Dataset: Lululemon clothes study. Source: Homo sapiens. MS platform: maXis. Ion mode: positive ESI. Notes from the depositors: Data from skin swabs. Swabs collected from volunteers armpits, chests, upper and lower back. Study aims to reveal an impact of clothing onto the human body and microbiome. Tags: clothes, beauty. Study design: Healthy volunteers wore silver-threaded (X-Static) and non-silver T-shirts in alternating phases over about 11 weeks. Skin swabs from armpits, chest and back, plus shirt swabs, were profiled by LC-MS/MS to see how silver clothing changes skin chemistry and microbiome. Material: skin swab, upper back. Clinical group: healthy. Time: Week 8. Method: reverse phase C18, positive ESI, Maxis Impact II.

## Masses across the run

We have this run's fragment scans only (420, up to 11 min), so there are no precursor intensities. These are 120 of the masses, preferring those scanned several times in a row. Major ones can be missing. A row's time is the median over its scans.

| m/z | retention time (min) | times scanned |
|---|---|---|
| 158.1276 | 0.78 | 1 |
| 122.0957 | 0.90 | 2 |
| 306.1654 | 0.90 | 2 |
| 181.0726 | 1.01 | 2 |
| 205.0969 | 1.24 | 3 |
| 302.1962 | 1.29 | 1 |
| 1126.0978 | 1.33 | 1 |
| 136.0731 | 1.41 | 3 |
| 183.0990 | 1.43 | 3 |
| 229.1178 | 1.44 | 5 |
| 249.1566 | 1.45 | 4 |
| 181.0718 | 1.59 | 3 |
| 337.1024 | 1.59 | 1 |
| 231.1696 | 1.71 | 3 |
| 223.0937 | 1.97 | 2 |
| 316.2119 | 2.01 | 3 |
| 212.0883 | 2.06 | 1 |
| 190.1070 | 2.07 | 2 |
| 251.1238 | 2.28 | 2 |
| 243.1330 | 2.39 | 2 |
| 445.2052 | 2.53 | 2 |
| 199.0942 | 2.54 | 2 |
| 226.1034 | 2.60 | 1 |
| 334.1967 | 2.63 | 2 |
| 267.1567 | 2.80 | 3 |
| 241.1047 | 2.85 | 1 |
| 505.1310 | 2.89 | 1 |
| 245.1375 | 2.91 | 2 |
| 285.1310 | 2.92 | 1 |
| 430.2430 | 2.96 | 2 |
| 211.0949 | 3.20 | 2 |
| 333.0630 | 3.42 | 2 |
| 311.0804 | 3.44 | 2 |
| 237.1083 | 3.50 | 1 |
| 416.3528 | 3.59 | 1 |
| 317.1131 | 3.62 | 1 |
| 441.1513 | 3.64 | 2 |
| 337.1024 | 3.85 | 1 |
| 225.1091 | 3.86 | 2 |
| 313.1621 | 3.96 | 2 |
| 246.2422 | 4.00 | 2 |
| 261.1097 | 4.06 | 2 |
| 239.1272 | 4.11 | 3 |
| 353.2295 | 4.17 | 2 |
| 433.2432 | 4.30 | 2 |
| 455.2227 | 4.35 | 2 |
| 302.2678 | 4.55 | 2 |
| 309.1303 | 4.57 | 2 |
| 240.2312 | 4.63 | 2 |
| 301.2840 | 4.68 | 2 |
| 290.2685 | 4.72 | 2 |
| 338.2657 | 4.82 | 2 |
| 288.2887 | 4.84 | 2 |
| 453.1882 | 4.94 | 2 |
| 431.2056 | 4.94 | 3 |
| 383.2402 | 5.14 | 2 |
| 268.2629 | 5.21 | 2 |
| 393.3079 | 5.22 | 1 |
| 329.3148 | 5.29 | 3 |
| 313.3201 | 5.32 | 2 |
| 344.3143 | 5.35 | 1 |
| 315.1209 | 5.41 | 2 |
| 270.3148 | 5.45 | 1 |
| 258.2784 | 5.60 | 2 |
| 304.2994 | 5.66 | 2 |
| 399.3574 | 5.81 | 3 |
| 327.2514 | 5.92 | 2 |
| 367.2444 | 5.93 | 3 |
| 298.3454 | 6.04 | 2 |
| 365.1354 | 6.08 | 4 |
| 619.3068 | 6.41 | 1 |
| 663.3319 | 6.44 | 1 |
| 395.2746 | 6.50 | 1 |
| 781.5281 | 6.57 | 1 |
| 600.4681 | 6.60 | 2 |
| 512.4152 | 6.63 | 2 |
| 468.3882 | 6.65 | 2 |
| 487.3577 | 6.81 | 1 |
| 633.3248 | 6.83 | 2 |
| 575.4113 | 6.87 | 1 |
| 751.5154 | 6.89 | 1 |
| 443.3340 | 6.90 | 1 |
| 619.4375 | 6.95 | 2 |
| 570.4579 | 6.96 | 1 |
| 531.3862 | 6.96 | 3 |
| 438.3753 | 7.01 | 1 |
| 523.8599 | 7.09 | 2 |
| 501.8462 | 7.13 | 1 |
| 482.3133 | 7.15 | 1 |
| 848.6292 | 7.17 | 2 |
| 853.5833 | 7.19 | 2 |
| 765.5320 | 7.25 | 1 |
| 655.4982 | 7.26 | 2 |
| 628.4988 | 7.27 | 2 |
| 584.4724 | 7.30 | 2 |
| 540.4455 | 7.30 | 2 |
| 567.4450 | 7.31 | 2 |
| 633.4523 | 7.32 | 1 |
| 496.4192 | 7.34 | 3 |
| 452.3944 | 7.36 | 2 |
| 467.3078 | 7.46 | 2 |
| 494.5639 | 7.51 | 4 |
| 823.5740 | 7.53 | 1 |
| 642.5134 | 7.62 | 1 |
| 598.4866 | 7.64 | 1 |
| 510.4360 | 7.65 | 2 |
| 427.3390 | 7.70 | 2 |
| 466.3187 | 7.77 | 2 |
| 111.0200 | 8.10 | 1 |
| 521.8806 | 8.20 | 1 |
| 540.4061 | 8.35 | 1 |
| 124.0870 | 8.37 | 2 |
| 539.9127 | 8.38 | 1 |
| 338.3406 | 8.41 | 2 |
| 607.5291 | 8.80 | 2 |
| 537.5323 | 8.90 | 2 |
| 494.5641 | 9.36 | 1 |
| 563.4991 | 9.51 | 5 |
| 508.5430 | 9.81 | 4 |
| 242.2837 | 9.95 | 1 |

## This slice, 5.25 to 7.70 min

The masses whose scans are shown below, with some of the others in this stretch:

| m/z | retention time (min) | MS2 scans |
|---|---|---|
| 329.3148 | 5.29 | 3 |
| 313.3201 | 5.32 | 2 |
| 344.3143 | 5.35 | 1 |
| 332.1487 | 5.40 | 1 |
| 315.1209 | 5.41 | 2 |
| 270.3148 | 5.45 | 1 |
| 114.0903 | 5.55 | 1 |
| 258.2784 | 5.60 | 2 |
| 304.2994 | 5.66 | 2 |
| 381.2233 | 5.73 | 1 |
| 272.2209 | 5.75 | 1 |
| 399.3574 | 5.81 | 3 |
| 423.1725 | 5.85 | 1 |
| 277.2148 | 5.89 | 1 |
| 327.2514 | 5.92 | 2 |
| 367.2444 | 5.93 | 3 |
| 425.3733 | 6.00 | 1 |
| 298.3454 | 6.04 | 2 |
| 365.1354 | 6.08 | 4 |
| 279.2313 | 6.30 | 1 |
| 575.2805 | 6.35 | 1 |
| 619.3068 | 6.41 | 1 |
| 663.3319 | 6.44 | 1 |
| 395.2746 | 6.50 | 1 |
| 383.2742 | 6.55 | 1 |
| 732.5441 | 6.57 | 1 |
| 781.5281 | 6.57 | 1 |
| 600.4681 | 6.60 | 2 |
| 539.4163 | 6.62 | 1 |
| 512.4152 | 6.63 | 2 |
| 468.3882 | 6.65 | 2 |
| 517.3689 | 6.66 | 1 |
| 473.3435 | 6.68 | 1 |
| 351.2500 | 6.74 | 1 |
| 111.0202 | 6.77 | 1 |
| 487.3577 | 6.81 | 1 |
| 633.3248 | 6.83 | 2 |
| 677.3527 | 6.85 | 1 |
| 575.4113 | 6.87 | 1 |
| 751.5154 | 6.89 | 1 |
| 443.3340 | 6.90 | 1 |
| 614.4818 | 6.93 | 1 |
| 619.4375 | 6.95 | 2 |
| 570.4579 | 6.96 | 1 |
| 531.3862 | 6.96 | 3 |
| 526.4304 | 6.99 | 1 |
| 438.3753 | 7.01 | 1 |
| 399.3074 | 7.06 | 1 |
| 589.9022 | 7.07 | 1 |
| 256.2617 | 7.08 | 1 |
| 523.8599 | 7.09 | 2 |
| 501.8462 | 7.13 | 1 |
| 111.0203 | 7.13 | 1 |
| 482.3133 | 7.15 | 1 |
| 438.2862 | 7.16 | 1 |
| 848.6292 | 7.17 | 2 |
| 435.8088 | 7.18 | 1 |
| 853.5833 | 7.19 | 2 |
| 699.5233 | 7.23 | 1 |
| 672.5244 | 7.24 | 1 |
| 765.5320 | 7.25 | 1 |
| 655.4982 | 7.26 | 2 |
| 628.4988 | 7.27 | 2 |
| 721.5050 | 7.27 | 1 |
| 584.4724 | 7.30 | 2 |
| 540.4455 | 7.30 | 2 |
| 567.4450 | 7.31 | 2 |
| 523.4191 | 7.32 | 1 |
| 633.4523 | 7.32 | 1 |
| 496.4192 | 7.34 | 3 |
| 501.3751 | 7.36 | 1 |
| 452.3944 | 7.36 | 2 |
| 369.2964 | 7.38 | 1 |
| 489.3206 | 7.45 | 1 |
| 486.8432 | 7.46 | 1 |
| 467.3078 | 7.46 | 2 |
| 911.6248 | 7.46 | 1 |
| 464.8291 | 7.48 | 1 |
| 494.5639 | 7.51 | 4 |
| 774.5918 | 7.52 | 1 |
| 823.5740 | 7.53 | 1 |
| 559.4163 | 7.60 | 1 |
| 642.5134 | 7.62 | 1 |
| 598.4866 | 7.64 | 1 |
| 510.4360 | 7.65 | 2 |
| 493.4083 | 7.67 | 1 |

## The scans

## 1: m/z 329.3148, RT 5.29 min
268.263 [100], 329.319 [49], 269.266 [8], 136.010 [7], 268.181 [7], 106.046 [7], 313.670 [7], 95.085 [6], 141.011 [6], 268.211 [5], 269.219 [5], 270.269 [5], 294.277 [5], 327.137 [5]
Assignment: C19H41N2O2+; most likely C19H40N2O2 as [M+H]+. No structure assigned.
Peaks:
- 329.319 = precursor
- 294.277 = C19H36NO+
- 268.263 = C17H34NO+
- 95.085 = C7H11+

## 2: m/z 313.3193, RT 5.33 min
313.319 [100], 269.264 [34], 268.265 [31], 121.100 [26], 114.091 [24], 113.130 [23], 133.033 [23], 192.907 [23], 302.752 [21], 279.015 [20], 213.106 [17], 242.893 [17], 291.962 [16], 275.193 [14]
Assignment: Best ion formula, uncertain: C19H41N2O+. This scan alone may not settle the call. Some main peaks are unassigned, so the spectrum may be mixed.

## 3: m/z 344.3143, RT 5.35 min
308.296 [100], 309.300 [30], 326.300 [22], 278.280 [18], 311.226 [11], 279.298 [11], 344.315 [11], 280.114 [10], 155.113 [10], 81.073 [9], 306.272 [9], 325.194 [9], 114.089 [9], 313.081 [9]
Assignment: Best ion formula, uncertain: C20H42NO3+.

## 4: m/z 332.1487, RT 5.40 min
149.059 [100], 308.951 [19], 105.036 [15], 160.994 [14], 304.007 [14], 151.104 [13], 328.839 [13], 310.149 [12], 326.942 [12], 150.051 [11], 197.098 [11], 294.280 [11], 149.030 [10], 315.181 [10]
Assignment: Best ion formula, uncertain: C18H22NO5+. This scan alone may not settle the call.

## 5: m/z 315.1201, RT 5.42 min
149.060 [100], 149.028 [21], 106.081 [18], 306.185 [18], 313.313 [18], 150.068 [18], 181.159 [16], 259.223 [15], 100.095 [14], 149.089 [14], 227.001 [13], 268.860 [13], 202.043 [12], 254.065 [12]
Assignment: Best ion formula, uncertain: C18H19O5+. This scan alone may not settle the call. Some main peaks are unassigned, so the spectrum may be mixed.

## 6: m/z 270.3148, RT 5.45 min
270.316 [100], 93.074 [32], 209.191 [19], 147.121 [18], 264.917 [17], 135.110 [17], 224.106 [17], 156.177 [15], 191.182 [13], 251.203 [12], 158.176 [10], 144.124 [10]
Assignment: Best ion formula, uncertain: C18H40N+.

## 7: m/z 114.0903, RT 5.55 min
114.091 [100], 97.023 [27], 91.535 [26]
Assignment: The ion is C6H12NO+. This scan alone may not settle the call.

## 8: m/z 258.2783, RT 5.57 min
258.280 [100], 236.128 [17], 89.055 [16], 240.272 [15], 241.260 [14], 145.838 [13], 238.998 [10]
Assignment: Best ion formula, uncertain: C16H36NO+. This scan alone may not settle the call.

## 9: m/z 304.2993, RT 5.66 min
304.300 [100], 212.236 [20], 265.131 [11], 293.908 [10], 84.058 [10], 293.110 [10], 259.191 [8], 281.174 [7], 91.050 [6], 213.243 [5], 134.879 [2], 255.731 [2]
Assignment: The ion is C21H38N+.

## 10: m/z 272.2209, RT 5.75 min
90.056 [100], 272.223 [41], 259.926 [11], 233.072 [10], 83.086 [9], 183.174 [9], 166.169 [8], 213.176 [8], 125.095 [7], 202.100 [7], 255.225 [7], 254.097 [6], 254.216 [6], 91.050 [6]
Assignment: C15H30NO3+; most likely C15H29NO3 as [M+H]+. No structure assigned. Likely class: Carboxylic acids and derivatives.
Peaks:
- 272.223 = precursor
- 183.174 = C12H23O+
- 125.095 = C8H13O+
- 90.056 = C3H8NO2+
- 83.086 = C6H11+
Possible structures for C15H29NO3 [M+H]+ (probability):
- N-Dodecanoyl-N-methylglycine, CCCCCCCCCCCC(=O)N(C)CC(=O)O (17%)
- 3-(dodecanoylamino)propanoic acid, CCCCCCCCCCCC(=O)NCCC(=O)O (7%)
- 2-(dodecanoylamino)propanoic acid, CCCCCCCCCCCC(=O)NC(C)C(=O)O (6%)
- something else (70%)

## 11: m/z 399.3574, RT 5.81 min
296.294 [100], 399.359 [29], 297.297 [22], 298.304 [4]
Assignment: Likely pendecamaine, CCCCCCCCCCCCCCCC(=O)NCCC[N+](C)(C)CC(=O)[O-] or a close isomer (C23H46N2O3, [M+H]+). Likely class: Carboxylic acids and derivatives.
Peaks:
- 399.359 = precursor
- 296.294 = C19H38NO+

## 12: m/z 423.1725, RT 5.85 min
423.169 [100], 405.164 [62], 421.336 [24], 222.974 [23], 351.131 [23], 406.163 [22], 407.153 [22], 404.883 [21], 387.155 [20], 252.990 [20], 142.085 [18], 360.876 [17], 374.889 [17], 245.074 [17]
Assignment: Losses from the precursor: H2O to 405.164, 2 H2O to 387.155.

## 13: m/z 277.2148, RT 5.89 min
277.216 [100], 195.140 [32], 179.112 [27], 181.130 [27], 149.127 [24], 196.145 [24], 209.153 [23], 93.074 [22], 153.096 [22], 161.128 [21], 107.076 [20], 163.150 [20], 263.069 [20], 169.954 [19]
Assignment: Best ion formula, uncertain: C18H29O2+. This scan alone may not settle the call. Some main peaks are unassigned, so the spectrum may be mixed.

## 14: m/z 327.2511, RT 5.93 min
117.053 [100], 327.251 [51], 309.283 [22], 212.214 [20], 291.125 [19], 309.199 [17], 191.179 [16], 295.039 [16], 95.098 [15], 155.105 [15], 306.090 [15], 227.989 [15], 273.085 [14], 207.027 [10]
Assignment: Best ion formula, uncertain: C19H35O4+. This scan alone may not settle the call.

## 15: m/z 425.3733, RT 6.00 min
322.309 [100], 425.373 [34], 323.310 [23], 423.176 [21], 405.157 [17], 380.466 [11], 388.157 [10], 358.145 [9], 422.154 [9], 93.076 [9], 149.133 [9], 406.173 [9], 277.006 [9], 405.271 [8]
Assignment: Best ion formula, uncertain: C25H49N2O3+.
Peaks:
- 425.373 = precursor
- 322.309 = C21H40NO+
- 149.133 = C11H17+
Possible structures for C25H48N2O3 [M+H]+ (probability):
- CCCCCCCCC=CCCCCCCCC(=O)NCCC[N+](C)(C)CC(=O)[O-] (45%)
- something else (55%)

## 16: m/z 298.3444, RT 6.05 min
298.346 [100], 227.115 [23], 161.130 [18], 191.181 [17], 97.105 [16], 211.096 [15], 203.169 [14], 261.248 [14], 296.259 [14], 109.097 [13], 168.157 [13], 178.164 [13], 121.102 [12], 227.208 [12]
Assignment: Best ion formula, uncertain: C20H44N+. This scan alone may not settle the call. Some main peaks are unassigned, so the spectrum may be mixed.

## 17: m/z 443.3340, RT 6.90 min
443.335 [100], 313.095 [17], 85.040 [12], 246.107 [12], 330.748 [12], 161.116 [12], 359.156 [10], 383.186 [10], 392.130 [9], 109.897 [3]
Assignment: Best ion formula, uncertain: C23H48NaO6+. Another ion of the same compound would help confirm this.

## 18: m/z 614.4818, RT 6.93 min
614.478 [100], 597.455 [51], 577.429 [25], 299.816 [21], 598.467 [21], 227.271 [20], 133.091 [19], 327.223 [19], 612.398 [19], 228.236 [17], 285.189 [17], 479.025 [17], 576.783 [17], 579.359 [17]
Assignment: The ion is C31H68NO10+. This scan alone may not settle the call.

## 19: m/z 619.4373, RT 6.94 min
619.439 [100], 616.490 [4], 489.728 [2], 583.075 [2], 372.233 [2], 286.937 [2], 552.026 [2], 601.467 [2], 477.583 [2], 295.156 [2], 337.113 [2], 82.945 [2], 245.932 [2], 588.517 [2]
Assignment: Best ion formula, uncertain: C31H64NaO10+. Another ion of the same compound would help confirm this.

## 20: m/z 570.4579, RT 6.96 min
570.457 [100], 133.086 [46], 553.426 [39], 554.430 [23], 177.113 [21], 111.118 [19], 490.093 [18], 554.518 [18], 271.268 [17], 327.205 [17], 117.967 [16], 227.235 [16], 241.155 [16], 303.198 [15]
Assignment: The ion is C29H64NO9+. This scan alone may not settle the call.

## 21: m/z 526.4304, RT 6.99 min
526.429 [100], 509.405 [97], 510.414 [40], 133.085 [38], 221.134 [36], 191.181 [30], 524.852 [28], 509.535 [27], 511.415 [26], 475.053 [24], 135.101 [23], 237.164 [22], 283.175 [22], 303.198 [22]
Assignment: Best ion formula, uncertain: C27H60NO8+. This scan alone may not settle the call.

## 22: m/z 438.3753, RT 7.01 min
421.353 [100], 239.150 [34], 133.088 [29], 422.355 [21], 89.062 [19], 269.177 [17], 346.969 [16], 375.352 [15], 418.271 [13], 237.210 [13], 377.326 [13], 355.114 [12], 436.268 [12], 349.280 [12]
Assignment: Best ion formula, uncertain: C23H52NO6+. Another ion of the same compound would help confirm this.
Peaks:
- 421.353 = C23H49O6+
- 377.326 = C21H45O5+
- 239.150 = C10H23O6+

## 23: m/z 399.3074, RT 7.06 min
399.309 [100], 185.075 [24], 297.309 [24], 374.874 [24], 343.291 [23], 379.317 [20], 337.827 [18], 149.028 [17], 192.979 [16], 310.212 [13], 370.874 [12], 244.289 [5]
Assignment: The ion is C21H44NaO5+. Another ion of the same compound would help confirm this. Some main peaks are unassigned, so the spectrum may be mixed.

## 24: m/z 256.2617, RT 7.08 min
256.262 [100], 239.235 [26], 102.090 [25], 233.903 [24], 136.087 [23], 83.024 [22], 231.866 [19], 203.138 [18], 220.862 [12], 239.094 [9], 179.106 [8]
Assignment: Best ion formula, uncertain: C16H34NO+.

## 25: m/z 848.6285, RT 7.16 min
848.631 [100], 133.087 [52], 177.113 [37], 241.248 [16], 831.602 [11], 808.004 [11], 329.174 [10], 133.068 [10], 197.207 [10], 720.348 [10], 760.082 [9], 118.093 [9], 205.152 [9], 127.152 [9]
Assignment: Best ion formula, uncertain: C42H90NO15+.

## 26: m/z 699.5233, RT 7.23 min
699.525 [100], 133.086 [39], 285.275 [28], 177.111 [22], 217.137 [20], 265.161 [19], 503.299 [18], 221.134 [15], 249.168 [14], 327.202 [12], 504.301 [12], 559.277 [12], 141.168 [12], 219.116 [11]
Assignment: Best ion formula, uncertain: C36H75O12+. This scan alone may not settle the call.

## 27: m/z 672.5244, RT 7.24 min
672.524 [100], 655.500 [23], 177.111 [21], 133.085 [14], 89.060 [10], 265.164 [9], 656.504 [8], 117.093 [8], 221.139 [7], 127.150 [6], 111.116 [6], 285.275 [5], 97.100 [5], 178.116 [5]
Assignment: Tentatively CCCCCCCCCCCCCCOCCOCCOCCOCCOCCOCCOCCOCCOCCOCCO or a related isomer (C34H70O11, [M+NH4]+).
Peaks:
- 672.524 = precursor
- 655.500 = C34H71O11+
- 265.164 = C12H25O6+
- 221.139 = C10H21O5+
- 177.111 = C8H17O4+
- 133.085 = C6H13O3+
- 127.150 = C9H19+
- 111.116 = C8H15+
- 97.100 = C7H13+
- 89.060 = C4H9O2+

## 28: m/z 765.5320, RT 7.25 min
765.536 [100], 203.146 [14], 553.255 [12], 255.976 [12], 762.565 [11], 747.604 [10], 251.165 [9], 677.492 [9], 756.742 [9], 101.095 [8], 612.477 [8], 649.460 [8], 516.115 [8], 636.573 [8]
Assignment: Best ion formula, uncertain: C38H78NaO13+. Another ion of the same compound would help confirm this.

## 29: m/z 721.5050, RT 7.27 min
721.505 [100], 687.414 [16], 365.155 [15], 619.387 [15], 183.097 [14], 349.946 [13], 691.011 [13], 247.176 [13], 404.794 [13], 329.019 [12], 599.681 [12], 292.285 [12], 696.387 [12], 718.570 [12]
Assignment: Best ion formula, uncertain: C36H74NaO12+. Another ion of the same compound would help confirm this. Some main peaks are unassigned, so the spectrum may be mixed.

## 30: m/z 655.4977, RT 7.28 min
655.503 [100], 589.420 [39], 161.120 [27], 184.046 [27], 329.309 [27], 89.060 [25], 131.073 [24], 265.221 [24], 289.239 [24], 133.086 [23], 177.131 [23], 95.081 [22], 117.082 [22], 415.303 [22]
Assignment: Comes out with scan 27, and together they fit one molecule, C34H70O11, as [M+NH4]+ there and [M+H]+ here. The ion is then C34H71O11+.

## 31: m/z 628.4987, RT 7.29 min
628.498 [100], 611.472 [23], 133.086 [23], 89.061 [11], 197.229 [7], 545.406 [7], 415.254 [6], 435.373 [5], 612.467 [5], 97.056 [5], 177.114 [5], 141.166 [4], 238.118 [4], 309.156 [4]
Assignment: Best ion formula, uncertain: C32H70NO10+.
Peaks:
- 628.498 = precursor
- 612.467 = C31H66NO10+
- 611.472 = C32H67O10+
- 435.373 = C24H51O6+
- 415.254 = C18H39O10+
- 309.156 = C13H25O8+
- 177.114 = C8H17O4+
- 133.086 = C6H13O3+
- 89.061 = C4H9O2+

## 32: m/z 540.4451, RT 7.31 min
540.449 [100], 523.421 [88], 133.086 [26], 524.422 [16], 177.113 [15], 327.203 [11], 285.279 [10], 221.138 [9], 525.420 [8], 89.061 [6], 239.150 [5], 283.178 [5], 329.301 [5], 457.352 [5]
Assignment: Tentatively CCCCCCCCCCCCCCOCCOCCOCCOCCOCCOCCOCCO or a related isomer (C28H58O8, [M+NH4]+).
Peaks:
- 540.449 = precursor
- 523.421 = C28H59O8+
- 327.203 = C14H31O8+
- 285.279 = C18H37O2+
- 239.150 = C10H23O6+

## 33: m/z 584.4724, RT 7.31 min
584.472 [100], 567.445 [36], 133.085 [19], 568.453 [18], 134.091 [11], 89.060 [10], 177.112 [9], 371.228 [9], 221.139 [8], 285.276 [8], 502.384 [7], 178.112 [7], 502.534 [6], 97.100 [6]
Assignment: Likely CCCCCCCCCCCCCCOCCOCCOCCOCCOCCOCCOCCOCCO or a close isomer (C30H62O9, [M+NH4]+).
Peaks:
- 584.472 = precursor
- 567.445 = C30H63O9+
- 371.228 = C16H35O9+
- 285.276 = C18H37O2+
- 221.139 = C10H21O5+
- 177.112 = C8H17O4+
- 133.085 = C6H13O3+
- 97.100 = C7H13+
- 89.060 = C4H9O2+

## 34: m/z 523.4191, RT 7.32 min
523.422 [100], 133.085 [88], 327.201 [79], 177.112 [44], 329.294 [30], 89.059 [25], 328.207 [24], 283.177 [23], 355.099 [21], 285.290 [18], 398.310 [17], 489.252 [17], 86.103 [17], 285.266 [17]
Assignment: Elutes with scan 32, and the two masses fit one molecule, C28H58O8, as [M+NH4]+ there and [M+H]+ here. The ion is then C28H59O8+.

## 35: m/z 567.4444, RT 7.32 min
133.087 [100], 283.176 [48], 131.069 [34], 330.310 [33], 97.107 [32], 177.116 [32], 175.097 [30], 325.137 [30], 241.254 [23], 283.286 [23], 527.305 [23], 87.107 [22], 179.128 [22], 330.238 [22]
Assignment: Appears at about the same time as scan 33, and together they fit one molecule, C30H62O9, as [M+NH4]+ there and [M+H]+ here. The ion is then C30H63O9+.

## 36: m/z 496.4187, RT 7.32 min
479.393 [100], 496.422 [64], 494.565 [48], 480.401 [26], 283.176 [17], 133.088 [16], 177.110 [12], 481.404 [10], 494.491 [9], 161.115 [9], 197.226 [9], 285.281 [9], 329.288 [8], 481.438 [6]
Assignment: C26H58NO7+; most likely C26H54O7 as [M+NH4]+. No structure assigned. This scan alone may not settle the call.
Peaks:
- 496.422 = precursor
- 479.393 = C26H55O7+
- 283.176 = C12H27O7+
- 197.226 = C14H29+
Possible structures for C26H54O7 [M+NH4]+ (probability):
- 3,6,9,12,15,18-Hexaoxadotriacontan-1-ol, CCCCCCCCCCCCCCOCCOCCOCCOCCOCCOCCO (30%)
- something else (70%)

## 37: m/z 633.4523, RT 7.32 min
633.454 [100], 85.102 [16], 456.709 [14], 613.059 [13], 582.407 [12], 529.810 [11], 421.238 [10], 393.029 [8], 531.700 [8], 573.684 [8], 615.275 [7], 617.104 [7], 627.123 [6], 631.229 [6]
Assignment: Best ion formula, uncertain: C32H66NaO10+. Another ion of the same compound would help confirm this.

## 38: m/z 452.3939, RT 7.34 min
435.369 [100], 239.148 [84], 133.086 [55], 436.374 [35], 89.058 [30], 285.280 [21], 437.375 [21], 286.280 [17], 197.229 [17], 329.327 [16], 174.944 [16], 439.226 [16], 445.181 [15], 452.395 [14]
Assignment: Tentatively CCCCCCCCCCCCCCOCCOCCOCCOCCOCCO or a related isomer (C24H50O6, [M+NH4]+).

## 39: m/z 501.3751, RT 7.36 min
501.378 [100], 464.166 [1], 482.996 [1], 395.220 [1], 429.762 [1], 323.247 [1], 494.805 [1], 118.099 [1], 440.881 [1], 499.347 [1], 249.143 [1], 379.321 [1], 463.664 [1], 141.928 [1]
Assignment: Appears at about the same time as scan 36, and together they fit one molecule, C26H54O7, as [M+NH4]+ there and [M+Na]+ here. That would make the ion C26H54NaO7+.

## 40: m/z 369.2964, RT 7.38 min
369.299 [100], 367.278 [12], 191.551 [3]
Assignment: Best ion formula, uncertain: C20H42NaO4+. Another ion of the same compound would help confirm this.

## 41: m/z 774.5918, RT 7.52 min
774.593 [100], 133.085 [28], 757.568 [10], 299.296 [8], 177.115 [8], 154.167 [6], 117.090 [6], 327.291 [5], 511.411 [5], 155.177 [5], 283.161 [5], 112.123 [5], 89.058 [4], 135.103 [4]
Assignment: Best ion formula, uncertain: C39H84NO13+.
Peaks:
- 774.593 = precursor
- 757.568 = C39H81O13+
- 327.291 = C20H39O3+
- 299.296 = C19H39O2+
- 135.103 = C6H15O3+
- 133.085 = C6H13O3+
- 117.090 = C6H13O2+
- 89.058 = C4H9O2+

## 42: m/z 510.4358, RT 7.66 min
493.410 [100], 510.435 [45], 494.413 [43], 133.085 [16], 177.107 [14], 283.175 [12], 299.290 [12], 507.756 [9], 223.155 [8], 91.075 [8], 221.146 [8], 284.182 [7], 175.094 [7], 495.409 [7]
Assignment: The ion is C27H60NO7+. Another ion of the same compound would help confirm this.
Peaks:
- 510.435 = precursor
- 493.410 = C27H57O7+
- 283.175 = C12H27O7+
- 223.155 = C10H23O5+
- 91.075 = C4H11O2+

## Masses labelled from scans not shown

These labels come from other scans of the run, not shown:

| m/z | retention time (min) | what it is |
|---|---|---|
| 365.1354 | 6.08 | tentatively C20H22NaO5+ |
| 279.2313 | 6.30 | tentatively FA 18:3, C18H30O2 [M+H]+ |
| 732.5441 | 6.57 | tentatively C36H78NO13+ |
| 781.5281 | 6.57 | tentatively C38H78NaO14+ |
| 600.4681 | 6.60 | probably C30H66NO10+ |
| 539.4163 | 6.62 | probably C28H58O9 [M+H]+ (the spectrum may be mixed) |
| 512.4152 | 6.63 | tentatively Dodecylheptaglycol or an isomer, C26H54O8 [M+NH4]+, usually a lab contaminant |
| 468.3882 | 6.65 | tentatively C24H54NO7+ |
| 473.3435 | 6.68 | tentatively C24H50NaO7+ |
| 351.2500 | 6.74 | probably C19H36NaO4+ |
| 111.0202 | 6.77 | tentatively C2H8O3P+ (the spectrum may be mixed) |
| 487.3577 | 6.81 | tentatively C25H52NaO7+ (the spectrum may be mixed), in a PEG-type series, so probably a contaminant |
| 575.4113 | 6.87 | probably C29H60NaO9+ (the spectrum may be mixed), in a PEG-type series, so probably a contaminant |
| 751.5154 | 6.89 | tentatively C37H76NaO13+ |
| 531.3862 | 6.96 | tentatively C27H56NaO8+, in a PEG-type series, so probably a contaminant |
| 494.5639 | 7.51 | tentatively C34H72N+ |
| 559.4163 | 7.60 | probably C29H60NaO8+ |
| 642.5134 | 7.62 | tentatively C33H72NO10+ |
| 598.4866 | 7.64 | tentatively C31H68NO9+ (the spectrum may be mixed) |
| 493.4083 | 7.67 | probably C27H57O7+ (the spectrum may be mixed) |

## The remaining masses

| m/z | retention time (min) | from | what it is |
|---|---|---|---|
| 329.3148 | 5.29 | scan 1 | probably C19H40N2O2 [M+H]+ |
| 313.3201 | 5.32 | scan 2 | tentatively C19H41N2O+ (the spectrum may be mixed) |
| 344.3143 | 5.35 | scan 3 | tentatively C20H42NO3+ |
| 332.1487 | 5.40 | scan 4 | tentatively C18H22NO5+ |
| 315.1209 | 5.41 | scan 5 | tentatively C18H19O5+ (the spectrum may be mixed) |
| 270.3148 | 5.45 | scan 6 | tentatively C18H40N+ |
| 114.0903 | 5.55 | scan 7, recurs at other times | probably C6H12NO+ (perhaps background, or a peak's tail) |
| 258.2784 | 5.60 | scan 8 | tentatively C16H36NO+ |
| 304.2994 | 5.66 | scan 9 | probably C21H38N+ |
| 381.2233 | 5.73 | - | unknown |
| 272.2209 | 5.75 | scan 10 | probably C15H29NO3 [M+H]+ |
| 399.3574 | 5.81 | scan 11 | likely pendecamaine or an isomer, C23H46N2O3 [M+H]+, usually a lab contaminant |
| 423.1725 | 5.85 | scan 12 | unknown |
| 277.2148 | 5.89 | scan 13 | tentatively C18H29O2+ (the spectrum may be mixed) |
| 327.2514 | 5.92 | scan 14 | tentatively C19H35O4+ |
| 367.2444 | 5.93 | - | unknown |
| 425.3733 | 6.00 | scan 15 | tentatively C25H49N2O3+ |
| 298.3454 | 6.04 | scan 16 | tentatively C20H44N+ (the spectrum may be mixed) |
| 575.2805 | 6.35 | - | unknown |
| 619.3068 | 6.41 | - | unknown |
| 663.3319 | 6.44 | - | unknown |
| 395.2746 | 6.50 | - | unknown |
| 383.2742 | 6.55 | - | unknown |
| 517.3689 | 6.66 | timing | probably [M+Na]+ of the molecule that gives 512.4152 (tentatively Dodecylheptaglycol or an isomer), usually a lab contaminant |
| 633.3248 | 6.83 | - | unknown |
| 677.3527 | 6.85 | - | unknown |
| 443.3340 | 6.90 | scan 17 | tentatively C23H48NaO6+, in a PEG-type series, so probably a contaminant |
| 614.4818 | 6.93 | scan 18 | probably C31H68NO10+ |
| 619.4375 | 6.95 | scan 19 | tentatively C31H64NaO10+, in a PEG-type series, so probably a contaminant |
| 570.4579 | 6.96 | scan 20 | probably C29H64NO9+ |
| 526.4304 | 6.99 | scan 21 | tentatively C27H60NO8+ |
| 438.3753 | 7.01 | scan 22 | tentatively C23H52NO6+ |
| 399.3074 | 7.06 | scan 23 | probably C21H44NaO5+ (the spectrum may be mixed), in a PEG-type series, so probably a contaminant |
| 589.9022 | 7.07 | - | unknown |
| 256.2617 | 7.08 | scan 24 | tentatively C16H34NO+ |
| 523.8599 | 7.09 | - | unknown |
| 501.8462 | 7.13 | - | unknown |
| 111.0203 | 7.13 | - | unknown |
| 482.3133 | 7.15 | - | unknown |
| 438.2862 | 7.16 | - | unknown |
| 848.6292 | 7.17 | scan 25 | tentatively C42H90NO15+ |
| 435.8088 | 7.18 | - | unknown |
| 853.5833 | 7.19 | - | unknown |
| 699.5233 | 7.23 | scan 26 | tentatively C36H75O12+ |
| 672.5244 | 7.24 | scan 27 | tentatively CCCCCCCCCCCCCCOCCOCCOCCOCCOCCOCCOCCOCCOCCOCCO or an isomer, C34H70O11 [M+NH4]+, usually a lab contaminant |
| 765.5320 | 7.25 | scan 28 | tentatively C38H78NaO13+ |
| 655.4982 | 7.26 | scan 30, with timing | probably [M+H]+ of the molecule that gives 672.5244 (C34H70O11), usually a lab contaminant |
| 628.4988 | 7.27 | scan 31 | tentatively C32H70NO10+, in a PEG-type series, so probably a contaminant |
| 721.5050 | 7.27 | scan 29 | tentatively C36H74NaO12+ (the spectrum may be mixed) |
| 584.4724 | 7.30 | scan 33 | likely CCCCCCCCCCCCCCOCCOCCOCCOCCOCCOCCOCCOCCO or an isomer, C30H62O9 [M+NH4]+, usually a lab contaminant |
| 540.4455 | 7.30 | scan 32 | tentatively CCCCCCCCCCCCCCOCCOCCOCCOCCOCCOCCOCCO or an isomer, C28H58O8 [M+NH4]+, usually a lab contaminant |
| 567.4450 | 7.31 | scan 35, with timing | probably [M+H]+ of the molecule that gives 584.4724 (likely CCCCCCCCCCCCCCOCCOCCOCCOCCOCCOCCOCCOCCO or an isomer), usually a lab contaminant |
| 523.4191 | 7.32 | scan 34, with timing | probably [M+H]+ of the molecule that gives 540.4455 (tentatively CCCCCCCCCCCCCCOCCOCCOCCOCCOCCOCCOCCO or an isomer), usually a lab contaminant |
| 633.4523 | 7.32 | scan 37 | tentatively C32H66NaO10+ |
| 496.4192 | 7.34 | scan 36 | probably C26H54O7 [M+NH4]+, in a PEG-type series, so probably a contaminant |
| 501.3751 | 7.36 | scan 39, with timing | probably [M+Na]+ of the molecule that gives 496.4192 (C26H54O7), in a PEG-type series, so probably a contaminant |
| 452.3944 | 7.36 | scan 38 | tentatively CCCCCCCCCCCCCCOCCOCCOCCOCCOCCO or an isomer, C24H50O6 [M+NH4]+, usually a lab contaminant |
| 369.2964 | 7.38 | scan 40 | tentatively C20H42NaO4+ |
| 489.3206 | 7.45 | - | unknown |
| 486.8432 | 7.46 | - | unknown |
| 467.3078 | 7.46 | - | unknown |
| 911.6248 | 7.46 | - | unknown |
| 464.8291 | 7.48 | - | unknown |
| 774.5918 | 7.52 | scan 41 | tentatively C39H84NO13+ |
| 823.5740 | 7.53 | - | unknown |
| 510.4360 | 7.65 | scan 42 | probably C27H60NO7+ |

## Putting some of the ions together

- At 6.63 min, 2 masses probably come from one molecule, tentatively Dodecylheptaglycol or an isomer (C26H54O8), usually a lab contaminant: 512.4152 [M+NH4]+ and 517.3689 [M+Na]+.
- At 7.24 min, 2 masses probably come from one molecule, tentatively CCCCCCCCCCCCCCOCCOCCOCCOCCOCCOCCOCCOCCOCCOCCO or an isomer (C34H70O11), usually a lab contaminant: 672.5244 [M+NH4]+ and 655.4982 [M+H]+.
- At 7.30 min, 2 masses probably come from one molecule, likely CCCCCCCCCCCCCCOCCOCCOCCOCCOCCOCCOCCOCCO or an isomer (C30H62O9), usually a lab contaminant: 584.4724 [M+NH4]+ and 567.4450 [M+H]+.
- At 7.30 min, 2 masses probably come from one molecule, tentatively CCCCCCCCCCCCCCOCCOCCOCCOCCOCCOCCOCCO or an isomer (C28H58O8), usually a lab contaminant: 540.4455 [M+NH4]+ and 523.4191 [M+H]+.
- At 7.34 min, 2 masses probably come from one molecule, C26H54O7, in a PEG-type series, so probably a contaminant: 496.4192 [M+NH4]+ and 501.3751 [M+Na]+.